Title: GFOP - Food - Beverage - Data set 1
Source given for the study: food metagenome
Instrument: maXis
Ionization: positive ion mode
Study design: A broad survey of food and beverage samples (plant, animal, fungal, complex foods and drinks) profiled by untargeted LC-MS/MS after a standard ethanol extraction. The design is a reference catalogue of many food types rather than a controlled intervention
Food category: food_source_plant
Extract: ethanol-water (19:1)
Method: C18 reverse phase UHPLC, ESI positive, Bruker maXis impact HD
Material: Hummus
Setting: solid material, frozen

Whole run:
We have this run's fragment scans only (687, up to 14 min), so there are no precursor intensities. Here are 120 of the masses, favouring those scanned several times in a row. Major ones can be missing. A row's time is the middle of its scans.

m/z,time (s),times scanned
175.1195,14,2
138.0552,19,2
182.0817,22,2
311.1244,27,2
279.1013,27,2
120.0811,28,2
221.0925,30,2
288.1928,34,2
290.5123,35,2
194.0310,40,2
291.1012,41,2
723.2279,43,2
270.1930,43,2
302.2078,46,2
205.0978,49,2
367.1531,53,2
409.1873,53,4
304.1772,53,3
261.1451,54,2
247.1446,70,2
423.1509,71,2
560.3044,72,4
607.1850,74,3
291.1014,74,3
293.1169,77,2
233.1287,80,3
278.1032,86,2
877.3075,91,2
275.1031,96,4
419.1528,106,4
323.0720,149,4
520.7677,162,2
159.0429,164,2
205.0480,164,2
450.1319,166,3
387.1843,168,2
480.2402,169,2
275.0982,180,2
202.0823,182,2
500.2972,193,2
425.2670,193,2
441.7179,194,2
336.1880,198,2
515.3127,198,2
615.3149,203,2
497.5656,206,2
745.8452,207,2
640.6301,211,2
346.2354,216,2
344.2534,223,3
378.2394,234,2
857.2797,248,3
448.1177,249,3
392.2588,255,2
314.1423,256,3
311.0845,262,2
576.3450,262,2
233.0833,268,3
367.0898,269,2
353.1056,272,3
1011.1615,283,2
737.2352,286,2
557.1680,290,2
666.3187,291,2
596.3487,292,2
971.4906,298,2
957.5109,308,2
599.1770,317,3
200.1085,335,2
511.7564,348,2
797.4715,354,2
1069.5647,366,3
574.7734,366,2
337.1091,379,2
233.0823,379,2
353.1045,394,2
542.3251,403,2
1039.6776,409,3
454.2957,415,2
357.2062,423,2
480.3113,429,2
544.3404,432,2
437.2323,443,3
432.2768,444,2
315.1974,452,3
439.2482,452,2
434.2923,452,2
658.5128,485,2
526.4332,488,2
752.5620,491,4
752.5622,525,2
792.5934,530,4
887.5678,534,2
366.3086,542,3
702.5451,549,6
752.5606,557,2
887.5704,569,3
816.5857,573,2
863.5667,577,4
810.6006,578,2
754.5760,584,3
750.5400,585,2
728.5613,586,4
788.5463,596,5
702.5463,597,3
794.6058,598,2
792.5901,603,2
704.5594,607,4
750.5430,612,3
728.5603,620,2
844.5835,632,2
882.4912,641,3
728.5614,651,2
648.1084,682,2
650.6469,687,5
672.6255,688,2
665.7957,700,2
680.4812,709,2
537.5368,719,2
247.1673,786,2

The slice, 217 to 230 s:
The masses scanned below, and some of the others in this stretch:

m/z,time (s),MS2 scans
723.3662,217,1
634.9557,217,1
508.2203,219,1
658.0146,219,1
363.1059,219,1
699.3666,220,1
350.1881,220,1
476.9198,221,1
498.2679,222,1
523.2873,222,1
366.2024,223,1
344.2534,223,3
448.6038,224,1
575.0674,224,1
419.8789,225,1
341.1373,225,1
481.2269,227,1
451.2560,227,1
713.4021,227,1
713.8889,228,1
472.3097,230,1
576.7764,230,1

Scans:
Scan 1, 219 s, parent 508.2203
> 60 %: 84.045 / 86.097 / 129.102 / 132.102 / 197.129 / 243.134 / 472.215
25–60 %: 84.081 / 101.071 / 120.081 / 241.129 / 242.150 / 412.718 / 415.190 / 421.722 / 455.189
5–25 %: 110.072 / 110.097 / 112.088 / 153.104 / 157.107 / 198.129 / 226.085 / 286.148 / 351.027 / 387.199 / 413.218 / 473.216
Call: Ion formula probably C24H31N5NaO6+. This ion alone may not settle the call.
Peak assignments:
m/z 84.045 C4H6NO+
m/z 84.081 C5H10N+
m/z 86.097 C5H12N+
m/z 101.071 C4H9N2O+
m/z 110.072 C5H8N3+
m/z 110.097 C7H12N+
m/z 112.088 C5H10N3+
m/z 120.081 C8H10N+
m/z 129.102 C6H13N2O+
m/z 132.102 C6H14NO2+
m/z 153.104 C8H13N2O+
m/z 157.107 C4H14N4NaO+
m/z 197.129 C10H17N2O2+
m/z 286.148 C9H21N5NaO4+
m/z 387.199 C18H28N4NaO4+ (C6H3NO2 lost)
m/z 415.190 C22H27N2O6+ (C2H4N3Na lost)
m/z 455.189 C21H28N4NaO6+ (C3H3N lost)

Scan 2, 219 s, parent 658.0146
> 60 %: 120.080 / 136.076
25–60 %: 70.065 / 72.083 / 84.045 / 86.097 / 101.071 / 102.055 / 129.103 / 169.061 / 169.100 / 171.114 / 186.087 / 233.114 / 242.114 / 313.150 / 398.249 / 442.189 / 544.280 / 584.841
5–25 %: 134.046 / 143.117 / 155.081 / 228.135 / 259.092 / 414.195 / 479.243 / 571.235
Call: Fragments with one fitting formula: 102.055 C4H8NO2+, 101.071 C4H9N2O+, 86.097 C5H12N+, 84.045 C4H6NO+, 70.065 C4H8N+. Often a marker: 86.097 (leucine or isoleucine immonium), 84.045 (glutamate or glutamine fragment), 70.065 (proline immonium); isomers are possible.

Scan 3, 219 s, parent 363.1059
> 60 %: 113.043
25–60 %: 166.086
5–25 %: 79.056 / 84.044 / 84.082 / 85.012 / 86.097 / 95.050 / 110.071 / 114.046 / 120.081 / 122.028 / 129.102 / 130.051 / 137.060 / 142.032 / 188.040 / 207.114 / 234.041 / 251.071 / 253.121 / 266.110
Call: C14H23N2O5S2+; most likely C14H22N2O5S2 as [M+H]+. No structure assigned. Likely class: Carboxylic acids and derivatives.
Peak assignments:
m/z 79.056 C6H7+
m/z 84.044 C4H6NO+
m/z 85.012 C4H5S+
m/z 86.097 C5H12N+
m/z 95.050 C6H7O+
m/z 113.043 C6H9S+
m/z 120.081 C8H10N+
m/z 122.028 C3H8NO2S+
m/z 129.102 C6H13N2O+
m/z 130.051 C5H8NO3+
m/z 137.060 C8H9O2+
m/z 142.032 C6H8NOS+
m/z 166.086 C9H12NO2+ (C5H11NO3S2 lost)
m/z 188.040 C7H10NO3S+ (C7H13NO2S lost)
m/z 207.114 C11H15N2O2+ (C3H8O3S2 lost)
m/z 234.041 C12H12NS2+
m/z 251.071 C8H15N2O5S+ (C6H8S lost)
Possible structures for C14H22N2O5S2 [M+H]+ (probability):
O=C(CCC(NCC=CC=CCS)C(=O)O)NC(CS)C(=O)O (in silico) (20%)
other (80%)

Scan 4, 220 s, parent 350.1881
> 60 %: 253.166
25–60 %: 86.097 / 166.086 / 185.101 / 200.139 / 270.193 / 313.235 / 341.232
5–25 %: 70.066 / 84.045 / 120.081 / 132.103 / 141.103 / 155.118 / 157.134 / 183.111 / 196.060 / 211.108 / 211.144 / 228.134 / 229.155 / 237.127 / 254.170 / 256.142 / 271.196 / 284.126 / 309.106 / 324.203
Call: Fragments with one fitting formula: 120.081 C8H10N+, 86.097 C5H12N+, 84.045 C4H6NO+, 70.066 C4H8N+. Often a marker: 120.081 (phenylalanine immonium), 86.097 (leucine or isoleucine immonium), 70.066 (proline immonium); isomers are possible.

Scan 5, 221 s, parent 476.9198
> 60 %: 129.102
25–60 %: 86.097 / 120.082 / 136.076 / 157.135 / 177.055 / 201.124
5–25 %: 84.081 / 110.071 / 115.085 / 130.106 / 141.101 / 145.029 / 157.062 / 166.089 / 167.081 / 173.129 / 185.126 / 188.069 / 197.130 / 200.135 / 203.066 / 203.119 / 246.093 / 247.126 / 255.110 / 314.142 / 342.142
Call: Fragments with one fitting formula: 120.082 C8H10N+, 86.097 C5H12N+, 84.081 C5H10N+. Often a marker: 120.082 (phenylalanine immonium), 86.097 (leucine or isoleucine immonium), 84.081 (lysine or pipecolate immonium); isomers are possible.

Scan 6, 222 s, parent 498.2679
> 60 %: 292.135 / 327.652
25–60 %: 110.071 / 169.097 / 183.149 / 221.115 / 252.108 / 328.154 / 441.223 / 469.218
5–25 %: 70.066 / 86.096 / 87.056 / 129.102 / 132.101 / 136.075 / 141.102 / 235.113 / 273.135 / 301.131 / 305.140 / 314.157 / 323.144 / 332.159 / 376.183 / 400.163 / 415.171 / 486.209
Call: Fragments with one fitting formula: 87.056 C3H7N2O+, 86.096 C5H12N+, 70.066 C4H8N+. Often a marker: 70.066 (proline immonium); isomers are possible.

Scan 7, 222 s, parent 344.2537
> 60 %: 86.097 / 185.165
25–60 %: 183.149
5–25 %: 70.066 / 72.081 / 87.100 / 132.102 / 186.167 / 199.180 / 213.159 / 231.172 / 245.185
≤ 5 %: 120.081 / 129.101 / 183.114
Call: [M+H]+ of C17H33N3O4; a weak lead is Leu-Val-Ile, CCC(C)C(NC(=O)C(NC(=O)C(N)CC(C)C)C(C)C)C(=O)O or something close to it.
Peak assignments:
m/z 70.066 C4H8N+
m/z 72.081 C4H10N+
m/z 86.097 C5H12N+
m/z 120.081 C8H10N+
m/z 132.102 C6H14NO2+
m/z 183.114 C9H15N2O2+ (C8H19NO2 lost)
m/z 183.149 C10H19N2O+ (C7H15NO3 lost)
m/z 185.165 C10H21N2O+ (C7H13NO3 lost)
m/z 199.180 C11H23N2O+ (C6H11NO3 lost)
m/z 213.159 C11H21N2O2+ (C6H13NO2 lost)
m/z 231.172 C11H23N2O3+ (C6H11NO lost)
m/z 245.185 C12H25N2O3+ (C5H9NO lost)

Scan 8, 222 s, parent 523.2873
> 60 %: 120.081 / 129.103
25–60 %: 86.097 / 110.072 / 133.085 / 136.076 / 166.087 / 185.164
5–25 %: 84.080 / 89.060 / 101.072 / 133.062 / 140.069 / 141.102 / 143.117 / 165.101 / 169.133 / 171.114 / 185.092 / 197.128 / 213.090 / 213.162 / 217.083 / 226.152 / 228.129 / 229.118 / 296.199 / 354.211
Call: Ion formula probably C24H39N6O7+. The call may need more than this one scan.
Peak assignments:
m/z 86.097 C5H12N+
m/z 101.072 C4H9N2O+
m/z 110.072 C5H8N3+
m/z 120.081 C8H10N+
m/z 129.103 C6H13N2O+
m/z 133.062 C4H9N2O3+
m/z 136.076 C8H10NO+
m/z 141.102 C7H13N2O+
m/z 166.087 C9H12NO2+
m/z 171.114 C8H15N2O2+
m/z 185.092 C8H13N2O3+
m/z 185.164 C10H21N2O+
m/z 197.128 C10H17N2O2+
m/z 213.162 C11H21N2O2+
m/z 226.152 C6H20N5O4+
m/z 228.129 C5H18N5O5+
m/z 229.118 C10H17N2O4+

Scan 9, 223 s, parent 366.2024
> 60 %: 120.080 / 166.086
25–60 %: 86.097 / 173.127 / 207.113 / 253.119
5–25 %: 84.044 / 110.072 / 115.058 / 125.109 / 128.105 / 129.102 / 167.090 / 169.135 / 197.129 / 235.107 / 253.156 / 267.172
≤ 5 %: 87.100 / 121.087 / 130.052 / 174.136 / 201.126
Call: [M+H]+ of C18H27N3O5; a weak lead is Leu-Ser-Phe, CC(C)CC(N)C(=O)NC(CO)C(=O)NC(Cc1ccccc1)C(=O)O or something close to it. Likely class: Polypeptides.
Peak assignments:
m/z 84.044 C4H6NO+
m/z 86.097 C5H12N+
m/z 110.072 C5H8N3+
m/z 120.080 C8H10N+
m/z 121.087 C5H13O3+
m/z 125.109 C7H13N2+
m/z 129.102 C6H13N2O+
m/z 166.086 C9H12NO2+
m/z 169.135 C9H17N2O+ (C9H11NO4 lost)
m/z 197.129 C10H17N2O2+ (C8H11NO3 lost)
m/z 207.113 C11H15N2O2+ (C7H13NO3 lost)
m/z 235.107 C12H15N2O3+ (C6H13NO2 lost)
m/z 253.119 C12H17N2O4+ (C6H11NO lost)
m/z 253.156 C13H21N2O3+ (C5H7NO2 lost)
m/z 267.172 C14H23N2O3+ (C4H5NO2 lost)
Possible structures for C18H27N3O5 [M+H]+ (probability):
Leu-Ser-Phe, CC(C)CC(N)C(=O)NC(CO)C(=O)NC(Cc1ccccc1)C(=O)O (32%)
Ile-Ser-Phe, CCC(C)C(N)C(=O)NC(CO)C(=O)NC(Cc1ccccc1)C(=O)O (10%)
other (58%)

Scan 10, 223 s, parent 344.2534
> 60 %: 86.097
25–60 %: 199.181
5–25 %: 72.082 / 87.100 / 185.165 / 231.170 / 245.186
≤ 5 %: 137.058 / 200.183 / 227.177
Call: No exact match. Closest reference: H-Leu-Ile-OH, CCC(C)C(NC(=O)C(N)CC(C)C)C(=O)O ([M+H]+ 245.1860), shifted by +99.0684 (+C5H9NO). Likely C17H33N3O4, observed as [M+H]+. The scaffold is a hypothesis.
Peak assignments:
m/z 72.082 C4H10N+
m/z 86.097 C5H12N+
m/z 185.165 C10H21N2O+ (C7H13NO3 lost)
m/z 199.181 C11H23N2O+ (C6H11NO3 lost)
m/z 231.170 C11H23N2O3+ (C6H11NO lost)
m/z 245.186 C12H25N2O3+ (C5H9NO lost)

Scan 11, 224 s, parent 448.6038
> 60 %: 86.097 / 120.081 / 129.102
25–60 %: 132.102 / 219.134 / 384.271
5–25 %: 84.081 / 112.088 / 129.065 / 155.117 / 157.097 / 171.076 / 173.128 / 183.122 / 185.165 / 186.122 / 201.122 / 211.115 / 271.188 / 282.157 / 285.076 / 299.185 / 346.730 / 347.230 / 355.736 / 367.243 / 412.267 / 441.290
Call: Fragments with one fitting formula: 86.097 C5H12N+, 84.081 C5H10N+. Often a marker: 86.097 (leucine or isoleucine immonium), 84.081 (lysine or pipecolate immonium); isomers are possible.

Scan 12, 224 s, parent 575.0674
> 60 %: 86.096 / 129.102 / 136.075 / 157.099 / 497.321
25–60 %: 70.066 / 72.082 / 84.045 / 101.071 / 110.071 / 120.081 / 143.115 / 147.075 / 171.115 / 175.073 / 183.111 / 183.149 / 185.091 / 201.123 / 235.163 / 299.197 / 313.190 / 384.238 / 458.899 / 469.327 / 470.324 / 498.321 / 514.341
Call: Fragments with one fitting formula: 101.071 C4H9N2O+, 86.096 C5H12N+, 84.045 C4H6NO+, 72.082 C4H10N+, 70.066 C4H8N+. Often a marker: 86.096 (leucine or isoleucine immonium), 84.045 (glutamate or glutamine fragment), 70.066 (proline immonium); isomers are possible.

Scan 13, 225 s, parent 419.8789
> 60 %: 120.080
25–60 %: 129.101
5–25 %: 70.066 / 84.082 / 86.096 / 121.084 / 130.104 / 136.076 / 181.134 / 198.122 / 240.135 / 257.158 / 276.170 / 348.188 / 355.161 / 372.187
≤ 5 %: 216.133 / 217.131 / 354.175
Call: Fragments with one fitting formula: 86.096 C5H12N+, 84.082 C5H10N+, 70.066 C4H8N+. Often a marker: 84.082 (lysine or pipecolate immonium); isomers are possible.

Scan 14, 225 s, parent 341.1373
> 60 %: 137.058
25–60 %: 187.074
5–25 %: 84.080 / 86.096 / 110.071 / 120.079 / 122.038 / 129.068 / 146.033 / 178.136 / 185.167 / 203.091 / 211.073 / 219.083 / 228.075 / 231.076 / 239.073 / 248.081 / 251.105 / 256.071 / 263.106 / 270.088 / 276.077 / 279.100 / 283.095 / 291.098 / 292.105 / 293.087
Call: Fragments with one fitting formula: 86.096 C5H12N+, 84.080 C5H10N+. Often a marker: 86.096 (leucine or isoleucine immonium); isomers are possible.

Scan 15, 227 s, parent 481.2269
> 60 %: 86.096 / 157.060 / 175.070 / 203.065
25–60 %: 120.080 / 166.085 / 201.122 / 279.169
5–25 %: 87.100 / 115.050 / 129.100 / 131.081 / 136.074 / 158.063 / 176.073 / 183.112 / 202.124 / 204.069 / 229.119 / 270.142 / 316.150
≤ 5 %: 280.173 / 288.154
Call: Fragments with one fitting formula: 131.081 C5H11N2O2+, 115.050 C4H7N2O2+, 86.096 C5H12N+. Often a marker: 86.096 (leucine or isoleucine immonium); isomers are possible.

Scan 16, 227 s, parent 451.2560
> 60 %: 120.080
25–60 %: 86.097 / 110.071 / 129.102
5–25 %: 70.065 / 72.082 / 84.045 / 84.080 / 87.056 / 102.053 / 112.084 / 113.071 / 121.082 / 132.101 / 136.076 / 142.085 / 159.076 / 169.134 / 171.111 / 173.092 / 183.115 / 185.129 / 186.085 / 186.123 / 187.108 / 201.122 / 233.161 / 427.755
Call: Fragments with one fitting formula: 87.056 C3H7N2O+, 86.097 C5H12N+, 84.080 C5H10N+, 84.045 C4H6NO+, 72.082 C4H10N+, 70.065 C4H8N+. Often a marker: 86.097 (leucine or isoleucine immonium), 84.080 (lysine or pipecolate immonium); isomers are possible.

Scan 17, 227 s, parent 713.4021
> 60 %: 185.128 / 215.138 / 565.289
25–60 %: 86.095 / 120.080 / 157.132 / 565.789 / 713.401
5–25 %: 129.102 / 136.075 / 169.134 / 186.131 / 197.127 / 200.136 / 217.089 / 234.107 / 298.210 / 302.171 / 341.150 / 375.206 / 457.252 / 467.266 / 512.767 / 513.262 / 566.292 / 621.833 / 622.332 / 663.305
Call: Fragments with one fitting formula: 86.095 C5H12N+. Often a marker: 86.095 (leucine or isoleucine immonium); isomers are possible.

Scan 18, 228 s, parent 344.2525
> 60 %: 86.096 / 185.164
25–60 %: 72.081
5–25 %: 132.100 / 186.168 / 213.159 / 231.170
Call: C17H34N3O4+; most likely C17H33N3O4 as [M+H]+. No structure assigned. Likely class: Polypeptides.
Peak assignments:
m/z 72.081 C4H10N+
m/z 86.096 C5H12N+
m/z 185.164 C10H21N2O+ (C7H13NO3 lost)
m/z 213.159 C11H21N2O2+ (C6H13NO2 lost)
m/z 231.170 C11H23N2O3+ (C6H11NO lost)
Possible structures for C17H33N3O4 [M+H]+ (probability):
Val-Ile-Ile, CCC(C)C(NC(=O)C(NC(=O)C(N)C(C)C)C(C)CC)C(=O)O (6%)
Val-Ile-Leu, CCC(C)C(NC(=O)C(N)C(C)C)C(=O)NC(CC(C)C)C(=O)O (4%)
Val-Leu-Ile, CCC(C)C(NC(=O)C(CC(C)C)NC(=O)C(N)C(C)C)C(=O)O (3%)
other (87%)

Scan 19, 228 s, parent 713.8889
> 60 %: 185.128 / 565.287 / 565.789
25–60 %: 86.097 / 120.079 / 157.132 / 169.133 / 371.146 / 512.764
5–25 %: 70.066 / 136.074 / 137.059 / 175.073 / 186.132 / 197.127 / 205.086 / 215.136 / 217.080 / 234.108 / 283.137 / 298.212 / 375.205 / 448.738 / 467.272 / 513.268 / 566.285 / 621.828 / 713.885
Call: Fragments with one fitting formula: 86.097 C5H12N+, 70.066 C4H8N+. Often a marker: 86.097 (leucine or isoleucine immonium), 70.066 (proline immonium); isomers are possible.

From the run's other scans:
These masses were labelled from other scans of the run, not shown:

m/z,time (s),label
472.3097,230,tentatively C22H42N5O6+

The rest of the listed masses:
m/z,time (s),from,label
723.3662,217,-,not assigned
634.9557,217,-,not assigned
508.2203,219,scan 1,tentatively C24H31N5NaO6+
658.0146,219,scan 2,not assigned
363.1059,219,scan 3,probably C14H22N2O5S2 [M+H]+
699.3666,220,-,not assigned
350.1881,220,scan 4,not assigned
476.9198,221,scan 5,not assigned
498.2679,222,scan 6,not assigned
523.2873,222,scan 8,tentatively C24H39N6O7+
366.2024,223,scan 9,"tentatively Leu-Ser-Phe or an isomer, C18H27N3O5 [M+H]+"
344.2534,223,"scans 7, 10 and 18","tentatively Leu-Val-Ile or an isomer, C17H33N3O4 [M+H]+"
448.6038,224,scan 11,not assigned
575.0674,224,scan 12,not assigned
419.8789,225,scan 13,not assigned
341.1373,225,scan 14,not assigned
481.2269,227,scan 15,not assigned
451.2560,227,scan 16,not assigned
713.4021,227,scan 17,not assigned
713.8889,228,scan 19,not assigned
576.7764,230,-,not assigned